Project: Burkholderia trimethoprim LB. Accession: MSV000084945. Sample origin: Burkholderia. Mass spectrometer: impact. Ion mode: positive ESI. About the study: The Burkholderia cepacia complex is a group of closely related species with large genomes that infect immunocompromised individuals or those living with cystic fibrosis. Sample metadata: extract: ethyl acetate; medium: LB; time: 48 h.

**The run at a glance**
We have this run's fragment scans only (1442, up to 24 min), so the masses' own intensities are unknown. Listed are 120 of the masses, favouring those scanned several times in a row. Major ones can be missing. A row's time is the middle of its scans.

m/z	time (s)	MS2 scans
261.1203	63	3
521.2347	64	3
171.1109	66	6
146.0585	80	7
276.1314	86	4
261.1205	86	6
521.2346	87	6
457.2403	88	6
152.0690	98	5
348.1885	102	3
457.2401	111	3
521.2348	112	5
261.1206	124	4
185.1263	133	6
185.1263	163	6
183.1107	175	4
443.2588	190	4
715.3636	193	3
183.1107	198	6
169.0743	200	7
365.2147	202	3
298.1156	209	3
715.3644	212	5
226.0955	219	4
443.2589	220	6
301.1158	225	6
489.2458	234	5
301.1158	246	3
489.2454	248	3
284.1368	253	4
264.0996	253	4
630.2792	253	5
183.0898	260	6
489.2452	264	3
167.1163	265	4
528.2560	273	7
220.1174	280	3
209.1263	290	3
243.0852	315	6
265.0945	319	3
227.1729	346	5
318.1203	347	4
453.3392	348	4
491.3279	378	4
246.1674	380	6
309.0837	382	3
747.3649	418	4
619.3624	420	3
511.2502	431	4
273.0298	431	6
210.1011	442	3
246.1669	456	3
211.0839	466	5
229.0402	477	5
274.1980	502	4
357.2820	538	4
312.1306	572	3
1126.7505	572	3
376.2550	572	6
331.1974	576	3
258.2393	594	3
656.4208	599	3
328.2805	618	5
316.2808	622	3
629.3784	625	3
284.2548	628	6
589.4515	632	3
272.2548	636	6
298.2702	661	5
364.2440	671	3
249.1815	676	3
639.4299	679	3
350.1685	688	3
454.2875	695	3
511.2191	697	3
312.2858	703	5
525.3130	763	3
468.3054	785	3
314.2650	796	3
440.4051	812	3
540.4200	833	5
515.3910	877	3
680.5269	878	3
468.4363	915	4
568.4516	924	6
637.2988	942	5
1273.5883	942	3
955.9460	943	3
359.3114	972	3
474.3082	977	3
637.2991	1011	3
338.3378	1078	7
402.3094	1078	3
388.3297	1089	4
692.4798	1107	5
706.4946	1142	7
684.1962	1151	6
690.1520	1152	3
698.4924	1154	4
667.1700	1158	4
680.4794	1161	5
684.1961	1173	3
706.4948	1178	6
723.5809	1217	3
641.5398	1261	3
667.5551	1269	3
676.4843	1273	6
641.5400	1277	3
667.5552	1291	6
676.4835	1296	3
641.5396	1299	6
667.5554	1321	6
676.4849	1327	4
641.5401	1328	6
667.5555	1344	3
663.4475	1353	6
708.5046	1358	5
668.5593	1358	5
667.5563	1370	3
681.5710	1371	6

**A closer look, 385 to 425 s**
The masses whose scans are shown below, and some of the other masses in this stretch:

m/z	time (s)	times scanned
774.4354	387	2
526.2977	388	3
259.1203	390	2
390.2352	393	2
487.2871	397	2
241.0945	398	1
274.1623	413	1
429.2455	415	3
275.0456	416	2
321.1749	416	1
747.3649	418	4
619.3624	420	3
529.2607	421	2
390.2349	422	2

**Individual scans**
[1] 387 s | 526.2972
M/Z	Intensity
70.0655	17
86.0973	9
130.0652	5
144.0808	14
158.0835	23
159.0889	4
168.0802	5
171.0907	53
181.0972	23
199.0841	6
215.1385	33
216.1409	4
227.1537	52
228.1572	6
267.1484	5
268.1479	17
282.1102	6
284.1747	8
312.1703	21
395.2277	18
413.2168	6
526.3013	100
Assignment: Best ion formula, uncertain: C28H40N5O5+. Estimated probability 0.66.
Structure candidates for C28H39N5O5 [M+H]+, most likely first:
- 11% CC(C)CC1NC(C(=O)NCC(=O)N2CCCC2C(=O)NC(C(=O)O)C(C)C)Cc2c[nH]c3cccc1c23 (in silico)
- 89% other
Assigned peaks:
- 526.3013 C28H40N5O5+ precursor
- 413.2168 C22H29N4O4+
- 395.2277 C19H31N4O5+
- 312.1703 C18H22N3O2+
- 284.1747 C17H22N3O+
- 267.1484 C17H19N2O+
- 227.1537 C15H19N2+
- 215.1385 C10H19N2O3+
- 181.0972 C9H13N2O2+
- 171.0907 C11H11N2+
- 168.0802 C12H10N+
- 144.0808 C10H10N+
- 130.0652 C9H8N+
- 86.0973 C5H12N+
- 70.0655 C4H8N+

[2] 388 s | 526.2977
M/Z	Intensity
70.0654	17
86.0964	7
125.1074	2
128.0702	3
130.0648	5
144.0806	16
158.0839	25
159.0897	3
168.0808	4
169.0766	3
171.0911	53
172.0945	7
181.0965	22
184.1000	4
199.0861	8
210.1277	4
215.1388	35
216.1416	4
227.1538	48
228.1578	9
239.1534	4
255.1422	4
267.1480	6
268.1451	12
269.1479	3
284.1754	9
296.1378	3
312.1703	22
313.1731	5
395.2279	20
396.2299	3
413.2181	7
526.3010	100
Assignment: Best ion formula, uncertain: C28H40N5O5+. Estimated probability 0.66.
Structure candidates for C28H39N5O5 [M+H]+, most likely first:
- 11% CC(C)CC1NC(C(=O)NCC(=O)N2CCCC2C(=O)NC(C(=O)O)C(C)C)Cc2c[nH]c3cccc1c23 (in silico)
- 89% other
Assigned peaks:
- 526.3010 C28H40N5O5+ precursor
- 395.2279 C19H31N4O5+
- 312.1703 C18H22N3O2+
- 296.1378 C17H18N3O2+
- 284.1754 C17H22N3O+
- 268.1451 C16H18N3O+
- 267.1480 C17H19N2O+
- 239.1534 C16H19N2+
- 227.1538 C15H19N2+
- 215.1388 C10H19N2O3+
- 210.1277 C15H16N+
- 199.0861 C12H11N2O+
- 181.0965 C9H13N2O2+
- 171.0911 C11H11N2+
- 169.0766 C11H9N2+
- 168.0808 C12H10N+
- 144.0806 C10H10N+
- 130.0648 C9H8N+
- 128.0702 C6H10NO2+
- 125.1074 C7H13N2+
- 86.0964 C5H12N+
- 70.0654 C4H8N+

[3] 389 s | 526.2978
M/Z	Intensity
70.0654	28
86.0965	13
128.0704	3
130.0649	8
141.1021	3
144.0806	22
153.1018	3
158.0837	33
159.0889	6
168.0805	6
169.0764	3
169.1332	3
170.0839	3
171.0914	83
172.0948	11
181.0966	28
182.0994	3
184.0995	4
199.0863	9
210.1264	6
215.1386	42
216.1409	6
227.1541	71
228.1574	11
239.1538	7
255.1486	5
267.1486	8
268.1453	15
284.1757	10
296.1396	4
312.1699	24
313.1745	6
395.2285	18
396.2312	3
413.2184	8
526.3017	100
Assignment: Best ion formula, uncertain: C28H40N5O5+. Estimated probability 0.66.
Structure candidates for C28H39N5O5 [M+H]+, most likely first:
- 11% CC(C)CC1NC(C(=O)NCC(=O)N2CCCC2C(=O)NC(C(=O)O)C(C)C)Cc2c[nH]c3cccc1c23 (in silico)
- 89% other
Assigned peaks:
- 526.3017 C28H40N5O5+ precursor
- 395.2285 C19H31N4O5+
- 312.1699 C18H22N3O2+
- 296.1396 C17H18N3O2+
- 284.1757 C17H22N3O+
- 268.1453 C16H18N3O+
- 267.1486 C17H19N2O+
- 255.1486 C16H19N2O+
- 239.1538 C16H19N2+
- 227.1541 C15H19N2+
- 215.1386 C10H19N2O3+
- 210.1264 C15H16N+
- 199.0863 C12H11N2O+
- 181.0966 C9H13N2O2+
- 171.0914 C11H11N2+
- 168.0805 C12H10N+
- 144.0806 C10H10N+
- 130.0649 C9H8N+
- 86.0965 C5H12N+
- 70.0654 C4H8N+

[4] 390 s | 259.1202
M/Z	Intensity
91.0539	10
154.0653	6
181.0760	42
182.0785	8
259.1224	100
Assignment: Likely formula C18H14N2 ([M+H]+, ion C18H15N2+). Estimated probability 1.00.
Structure candidates for C18H14N2 [M+H]+, most likely first:
- 16% 1-benzyl-9H-pyrido[3,4-b]indole, c1ccc(Cc2nccc3c2[nH]c2ccccc23)cc1
- 7% Marinoquinoline C, c1ccc(Cc2nc3ccccc3c3cc[nH]c23)cc1
- 77% other
Assigned peaks:
- 259.1224 C18H15N2+ precursor
- 181.0760 C12H9N2+ (loss of C6H6)
- 154.0653 C11H8N+
- 91.0539 C7H7+

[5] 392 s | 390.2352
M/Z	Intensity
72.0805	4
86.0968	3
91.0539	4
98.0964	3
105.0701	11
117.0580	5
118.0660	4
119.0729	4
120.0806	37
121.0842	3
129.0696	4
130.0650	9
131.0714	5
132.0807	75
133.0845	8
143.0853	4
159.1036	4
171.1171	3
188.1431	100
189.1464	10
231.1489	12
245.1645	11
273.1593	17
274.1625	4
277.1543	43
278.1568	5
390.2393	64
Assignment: Best ion formula, uncertain: C21H32N3O4+. Estimated probability 0.78.
Assigned peaks:
- 390.2393 C21H32N3O4+ precursor
- 277.1543 C15H21N2O3+
- 273.1593 C16H21N2O2+
- 245.1645 C15H21N2O+
- 231.1489 C14H19N2O+
- 188.1431 C13H18N+
- 143.0853 C11H11+
- 132.0807 C9H10N+
- 131.0714 C6H11O3+
- 130.0650 C9H8N+
- 120.0806 C8H10N+
- 105.0701 C8H9+
- 91.0539 C7H7+
- 72.0805 C4H10N+

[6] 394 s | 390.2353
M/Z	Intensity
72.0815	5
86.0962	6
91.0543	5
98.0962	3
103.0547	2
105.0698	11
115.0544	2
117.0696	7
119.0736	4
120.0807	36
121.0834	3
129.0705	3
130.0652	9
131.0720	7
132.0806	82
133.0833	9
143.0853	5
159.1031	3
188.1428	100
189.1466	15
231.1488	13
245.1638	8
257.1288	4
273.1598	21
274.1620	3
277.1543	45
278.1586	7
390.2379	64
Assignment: Best ion formula, uncertain: C21H32N3O4+. Estimated probability 0.78.
Assigned peaks:
- 390.2379 C21H32N3O4+ precursor
- 277.1543 C15H21N2O3+
- 273.1598 C16H21N2O2+
- 245.1638 C15H21N2O+
- 231.1488 C14H19N2O+
- 188.1428 C13H18N+
- 143.0853 C11H11+
- 132.0806 C9H10N+
- 130.0652 C9H8N+
- 120.0807 C8H10N+
- 117.0696 C9H9+
- 105.0698 C8H9+
- 91.0543 C7H7+
- 86.0962 C5H12N+
- 72.0815 C4H10N+

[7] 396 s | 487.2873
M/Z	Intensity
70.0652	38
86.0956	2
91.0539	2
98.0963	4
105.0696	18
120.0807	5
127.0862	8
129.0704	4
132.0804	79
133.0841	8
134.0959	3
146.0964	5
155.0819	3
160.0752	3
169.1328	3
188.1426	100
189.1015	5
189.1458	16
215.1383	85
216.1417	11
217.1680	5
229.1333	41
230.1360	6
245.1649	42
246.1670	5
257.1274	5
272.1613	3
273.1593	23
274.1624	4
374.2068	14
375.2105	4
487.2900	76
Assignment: Likely formula C26H38N4O5 ([M+H]+, ion C26H39N4O5+). Estimated probability 0.76.
Assigned peaks:
- 487.2900 C26H39N4O5+ precursor
- 374.2068 C20H28N3O4+
- 273.1593 C16H21N2O2+
- 257.1274 C15H17N2O2+
- 245.1649 C15H21N2O+
- 229.1333 C14H17N2O+
- 217.1680 C14H21N2+
- 215.1383 C10H19N2O3+
- 189.1015 C11H13N2O+
- 188.1426 C13H18N+
- 146.0964 C10H12N+
- 132.0804 C9H10N+
- 129.0704 C10H9+
- 127.0862 C6H11N2O+
- 120.0807 C8H10N+
- 105.0696 C8H9+
- 98.0963 C6H12N+
- 70.0652 C4H8N+

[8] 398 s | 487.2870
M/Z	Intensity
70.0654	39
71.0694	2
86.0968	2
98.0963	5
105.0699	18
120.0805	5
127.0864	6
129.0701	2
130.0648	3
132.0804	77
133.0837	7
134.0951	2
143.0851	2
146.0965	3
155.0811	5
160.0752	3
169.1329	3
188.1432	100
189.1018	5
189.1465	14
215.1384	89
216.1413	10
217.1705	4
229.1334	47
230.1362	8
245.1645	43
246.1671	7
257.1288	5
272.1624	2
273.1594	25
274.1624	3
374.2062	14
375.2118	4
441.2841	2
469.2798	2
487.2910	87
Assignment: Likely formula C26H38N4O5 ([M+H]+, ion C26H39N4O5+). Estimated probability 0.76.
Assigned peaks:
- 487.2910 C26H39N4O5+ precursor
- 374.2062 C20H28N3O4+
- 273.1594 C16H21N2O2+
- 257.1288 C15H17N2O2+
- 245.1645 C15H21N2O+
- 229.1334 C14H17N2O+
- 215.1384 C10H19N2O3+
- 189.1018 C11H13N2O+
- 188.1432 C13H18N+
- 155.0811 C7H11N2O2+
- 132.0804 C9H10N+
- 127.0864 C6H11N2O+
- 120.0805 C8H10N+
- 105.0699 C8H9+
- 98.0963 C6H12N+
- 70.0654 C4H8N+

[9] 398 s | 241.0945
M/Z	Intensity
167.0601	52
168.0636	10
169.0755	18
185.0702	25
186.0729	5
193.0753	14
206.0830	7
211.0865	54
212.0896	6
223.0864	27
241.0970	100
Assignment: Likely formula C14H12N2O2 ([M+H]+, ion C14H13N2O2+). Estimated probability 0.99.
Structure candidates for C14H12N2O2 [M+H]+, most likely first:
- 19% 3-hydroxy-1-(9H-pyrido[3,4-b]indol-1-yl)propan-1-one, O=C(CCO)c1nccc2c1[nH]c1ccccc12 (in silico)
- 81% other
Assigned peaks:
- 241.0970 C14H13N2O2+ precursor
- 223.0864 C14H11N2O+ (loss of H2O)
- 211.0865 C13H11N2O+ (loss of CH2O)
- 193.0753 C13H9N2+ (loss of CH4O2)
- 185.0702 C11H9N2O+ (loss of C3H4O)
- 169.0755 C11H9N2+ (loss of C3H4O2)
- 167.0601 C11H7N2+ (loss of C3H6O2)

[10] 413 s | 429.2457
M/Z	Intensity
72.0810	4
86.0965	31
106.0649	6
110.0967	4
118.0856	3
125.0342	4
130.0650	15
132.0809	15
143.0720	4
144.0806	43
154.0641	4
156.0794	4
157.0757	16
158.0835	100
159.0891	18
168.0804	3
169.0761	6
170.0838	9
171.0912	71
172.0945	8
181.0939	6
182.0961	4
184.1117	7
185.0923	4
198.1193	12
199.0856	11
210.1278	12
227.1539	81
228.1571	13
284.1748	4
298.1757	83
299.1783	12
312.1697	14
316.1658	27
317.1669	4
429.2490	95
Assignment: Likely formula C23H32N4O4 ([M+H]+, ion C23H33N4O4+). Estimated probability 0.85.
Assigned peaks:
- 429.2490 C23H33N4O4+ precursor
- 316.1658 C17H22N3O3+
- 312.1697 C18H22N3O2+
- 298.1757 C14H24N3O4+
- 227.1539 C15H19N2+
- 210.1278 C15H16N+
- 199.0856 C12H11N2O+
- 185.0923 C8H13N2O3+
- 184.1117 C13H14N+
- 181.0939 C4H13N4O4+
- 171.0912 C11H11N2+
- 169.0761 C11H9N2+
- 157.0757 C10H9N2+
- 144.0806 C10H10N+
- 132.0809 C9H10N+
- 130.0650 C9H8N+
- 125.0342 C5H5N2O2+
- 106.0649 C7H8N+
- 86.0965 C5H12N+
- 72.0810 C4H10N+

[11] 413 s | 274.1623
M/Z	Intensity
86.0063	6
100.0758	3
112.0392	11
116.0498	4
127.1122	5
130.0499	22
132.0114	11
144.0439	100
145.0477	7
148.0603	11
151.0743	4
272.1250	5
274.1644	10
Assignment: Likely formula C13H23NO5 ([M+H]+, ion C13H24NO5+). Estimated probability 0.73. Class: Carboxylic acids and derivatives.
Structure candidates for C13H23NO5 [M+H]+, most likely first:
- 27% Glu-C8:0, CCCCCCCC(=O)NC(CCC(=O)O)C(=O)O
- 73% other
Assigned peaks:
- 274.1644 C13H24NO5+ precursor
- 148.0603 C5H10NO4+
- 144.0439 C9H6NO+
- 130.0499 C5H8NO3+
- 127.1122 C8H15O+
- 112.0392 C5H6NO2+

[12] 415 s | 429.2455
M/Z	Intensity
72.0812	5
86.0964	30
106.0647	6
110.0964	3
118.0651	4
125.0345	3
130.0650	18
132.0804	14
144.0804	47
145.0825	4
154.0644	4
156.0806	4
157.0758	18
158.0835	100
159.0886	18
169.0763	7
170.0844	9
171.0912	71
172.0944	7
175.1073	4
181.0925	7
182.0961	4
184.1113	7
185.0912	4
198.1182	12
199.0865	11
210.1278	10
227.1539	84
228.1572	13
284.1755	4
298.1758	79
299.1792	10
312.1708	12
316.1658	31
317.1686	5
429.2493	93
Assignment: Likely formula C23H32N4O4 ([M+H]+, ion C23H33N4O4+). Estimated probability 0.85.
Assigned peaks:
- 429.2493 C23H33N4O4+ precursor
- 316.1658 C17H22N3O3+
- 312.1708 C18H22N3O2+
- 298.1758 C14H24N3O4+
- 284.1755 C17H22N3O+
- 227.1539 C15H19N2+
- 210.1278 C15H16N+
- 199.0865 C12H11N2O+
- 184.1113 C13H14N+
- 182.0961 C13H12N+
- 181.0925 C4H13N4O4+
- 171.0912 C11H11N2+
- 169.0763 C11H9N2+
- 157.0758 C10H9N2+
- 144.0804 C10H10N+
- 132.0804 C9H10N+
- 130.0650 C9H8N+
- 106.0647 C7H8N+
- 86.0964 C5H12N+
- 72.0812 C4H10N+

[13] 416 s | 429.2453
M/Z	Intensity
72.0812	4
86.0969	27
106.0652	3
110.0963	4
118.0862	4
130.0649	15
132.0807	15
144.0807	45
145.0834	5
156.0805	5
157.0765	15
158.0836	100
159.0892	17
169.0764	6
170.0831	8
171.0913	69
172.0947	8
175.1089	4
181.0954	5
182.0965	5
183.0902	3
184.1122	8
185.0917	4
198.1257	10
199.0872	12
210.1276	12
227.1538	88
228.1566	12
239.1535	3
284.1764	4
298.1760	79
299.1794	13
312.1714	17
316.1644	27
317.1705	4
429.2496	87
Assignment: Likely formula C23H32N4O4 ([M+H]+, ion C23H33N4O4+). Estimated probability 0.85.
Assigned peaks:
- 429.2496 C23H33N4O4+ precursor
- 316.1644 C17H22N3O3+
- 312.1714 C18H22N3O2+
- 298.1760 C14H24N3O4+
- 284.1764 C17H22N3O+
- 227.1538 C15H19N2+
- 210.1276 C15H16N+
- 199.0872 C12H11N2O+
- 198.1257 C14H16N+
- 184.1122 C13H14N+
- 182.0965 C13H12N+
- 181.0954 C9H13N2O2+
- 171.0913 C11H11N2+
- 169.0764 C11H9N2+
- 157.0765 C10H9N2+
- 156.0805 C11H10N+
- 144.0807 C10H10N+
- 132.0807 C9H10N+
- 130.0649 C9H8N+
- 110.0963 C7H12N+
- 86.0969 C5H12N+
- 72.0812 C4H10N+

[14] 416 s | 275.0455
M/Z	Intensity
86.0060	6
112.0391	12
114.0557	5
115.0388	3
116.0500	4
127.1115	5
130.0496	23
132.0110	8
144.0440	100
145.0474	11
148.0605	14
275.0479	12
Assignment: Likely formula C13H10N2O3S ([M+H]+, ion C13H11N2O3S+). Estimated probability 0.94.
Structure candidates for C13H10N2O3S [M+H]+, most likely first:
- 49% Indolokine A4, O=C(C1=NC(C(=O)O)CS1)c1c[nH]c2ccccc12
- 51% other
Assigned peaks:
- 275.0479 C13H11N2O3S+ precursor
- 144.0440 C9H6NO+
- 132.0110 C4H6NO2S+
- 112.0391 C5H6NO2+
- 86.0060 C3H4NS+

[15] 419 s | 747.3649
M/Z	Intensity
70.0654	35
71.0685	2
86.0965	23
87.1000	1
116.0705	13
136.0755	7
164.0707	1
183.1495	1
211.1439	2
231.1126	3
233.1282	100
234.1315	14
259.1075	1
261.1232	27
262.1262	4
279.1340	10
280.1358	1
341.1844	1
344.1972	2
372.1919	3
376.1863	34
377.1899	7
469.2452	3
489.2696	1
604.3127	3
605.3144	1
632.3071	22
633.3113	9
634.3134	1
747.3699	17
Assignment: Likely formula C39H50N6O9 ([M+H]+, ion C39H51N6O9+). Estimated probability 0.99. Class: Polypeptides.
Structure candidates for C39H50N6O9 [M+H]+, most likely first:
- 16% CC(C)CC(NC(=O)C(Cc1ccccc1)NC(=O)C1CCC(=O)N1)C(=O)N1CCCC1C(=O)NC(Cc1ccc(O)cc1)C(=O)N1CCCC1C(=O)O (in silico)
- 84% other
Assigned peaks:
- 747.3699 C39H51N6O9+ precursor
- 632.3071 C34H42N5O7+
- 376.1863 C19H26N3O5+
- 261.1232 C14H17N2O3+
- 233.1282 C13H17N2O2+
- 136.0755 C8H10NO+
- 116.0705 C5H10NO2+
- 86.0965 C5H12N+
- 70.0654 C4H8N+

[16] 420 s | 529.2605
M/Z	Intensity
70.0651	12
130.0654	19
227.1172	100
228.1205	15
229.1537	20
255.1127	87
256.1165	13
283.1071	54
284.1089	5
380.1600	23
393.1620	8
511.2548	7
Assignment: Best ion formula, uncertain: C27H37N4O7+. Another ion of the same compound would help confirm this. Estimated probability 0.79.
Assigned peaks:
- 511.2548 C27H35N4O6+ (loss of H2O)
- 393.1620 C19H25N2O7+
- 380.1600 C21H22N3O4+
- 283.1071 C16H15N2O3+
- 255.1127 C15H15N2O2+
- 229.1537 C11H21N2O3+
- 227.1172 C14H15N2O+
- 130.0654 C9H8N+
- 70.0651 C4H8N+

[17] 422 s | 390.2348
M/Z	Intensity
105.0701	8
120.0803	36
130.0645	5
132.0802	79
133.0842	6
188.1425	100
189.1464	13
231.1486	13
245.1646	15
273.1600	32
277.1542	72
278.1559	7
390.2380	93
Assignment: Best ion formula, uncertain: C21H32N3O4+. Estimated probability 0.78.
Assigned peaks:
- 390.2380 C21H32N3O4+ precursor
- 277.1542 C15H21N2O3+
- 273.1600 C16H21N2O2+
- 245.1646 C15H21N2O+
- 231.1486 C14H19N2O+
- 188.1425 C13H18N+
- 132.0802 C9H10N+
- 130.0645 C9H8N+
- 120.0803 C8H10N+
- 105.0701 C8H9+

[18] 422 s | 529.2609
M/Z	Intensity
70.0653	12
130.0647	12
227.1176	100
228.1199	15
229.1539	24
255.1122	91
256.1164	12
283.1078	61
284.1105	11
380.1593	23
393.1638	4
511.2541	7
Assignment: Best ion formula, uncertain: C27H37N4O7+. Another ion of the same compound would help confirm this. Estimated probability 0.78.
Assigned peaks:
- 511.2541 C27H35N4O6+ (loss of H2O)
- 380.1593 C21H22N3O4+
- 283.1078 C16H15N2O3+
- 255.1122 C15H15N2O2+
- 229.1539 C11H21N2O3+
- 227.1176 C14H15N2O+
- 130.0647 C9H8N+
- 70.0653 C4H8N+

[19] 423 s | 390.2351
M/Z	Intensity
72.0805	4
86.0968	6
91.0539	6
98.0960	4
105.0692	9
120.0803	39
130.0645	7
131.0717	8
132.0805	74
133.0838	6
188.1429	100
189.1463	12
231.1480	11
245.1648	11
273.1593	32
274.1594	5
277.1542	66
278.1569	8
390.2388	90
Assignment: Best ion formula, uncertain: C21H32N3O4+. Estimated probability 0.78.
Assigned peaks:
- 390.2388 C21H32N3O4+ precursor
- 277.1542 C15H21N2O3+
- 274.1594 C20H20N+
- 273.1593 C16H21N2O2+
- 245.1648 C15H21N2O+
- 231.1480 C14H19N2O+
- 188.1429 C13H18N+
- 132.0805 C9H10N+
- 130.0645 C9H8N+
- 120.0803 C8H10N+
- 105.0692 C8H9+
- 91.0539 C7H7+
- 86.0968 C5H12N+
- 72.0805 C4H10N+

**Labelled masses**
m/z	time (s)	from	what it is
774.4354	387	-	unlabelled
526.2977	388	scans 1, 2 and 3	tentatively C28H40N5O5+
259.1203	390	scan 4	probably C18H14N2 [M+H]+
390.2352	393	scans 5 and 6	tentatively C21H32N3O4+
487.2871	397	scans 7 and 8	probably C26H38N4O5 [M+H]+
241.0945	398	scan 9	probably C14H12N2O2 [M+H]+
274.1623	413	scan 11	probably C13H23NO5 [M+H]+
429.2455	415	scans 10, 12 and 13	probably C23H32N4O4 [M+H]+
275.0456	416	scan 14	probably C13H10N2O3S [M+H]+
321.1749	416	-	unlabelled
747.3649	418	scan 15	probably C39H50N6O9 [M+H]+
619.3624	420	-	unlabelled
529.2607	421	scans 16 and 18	tentatively C27H37N4O7+
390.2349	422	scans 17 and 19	tentatively C21H32N3O4+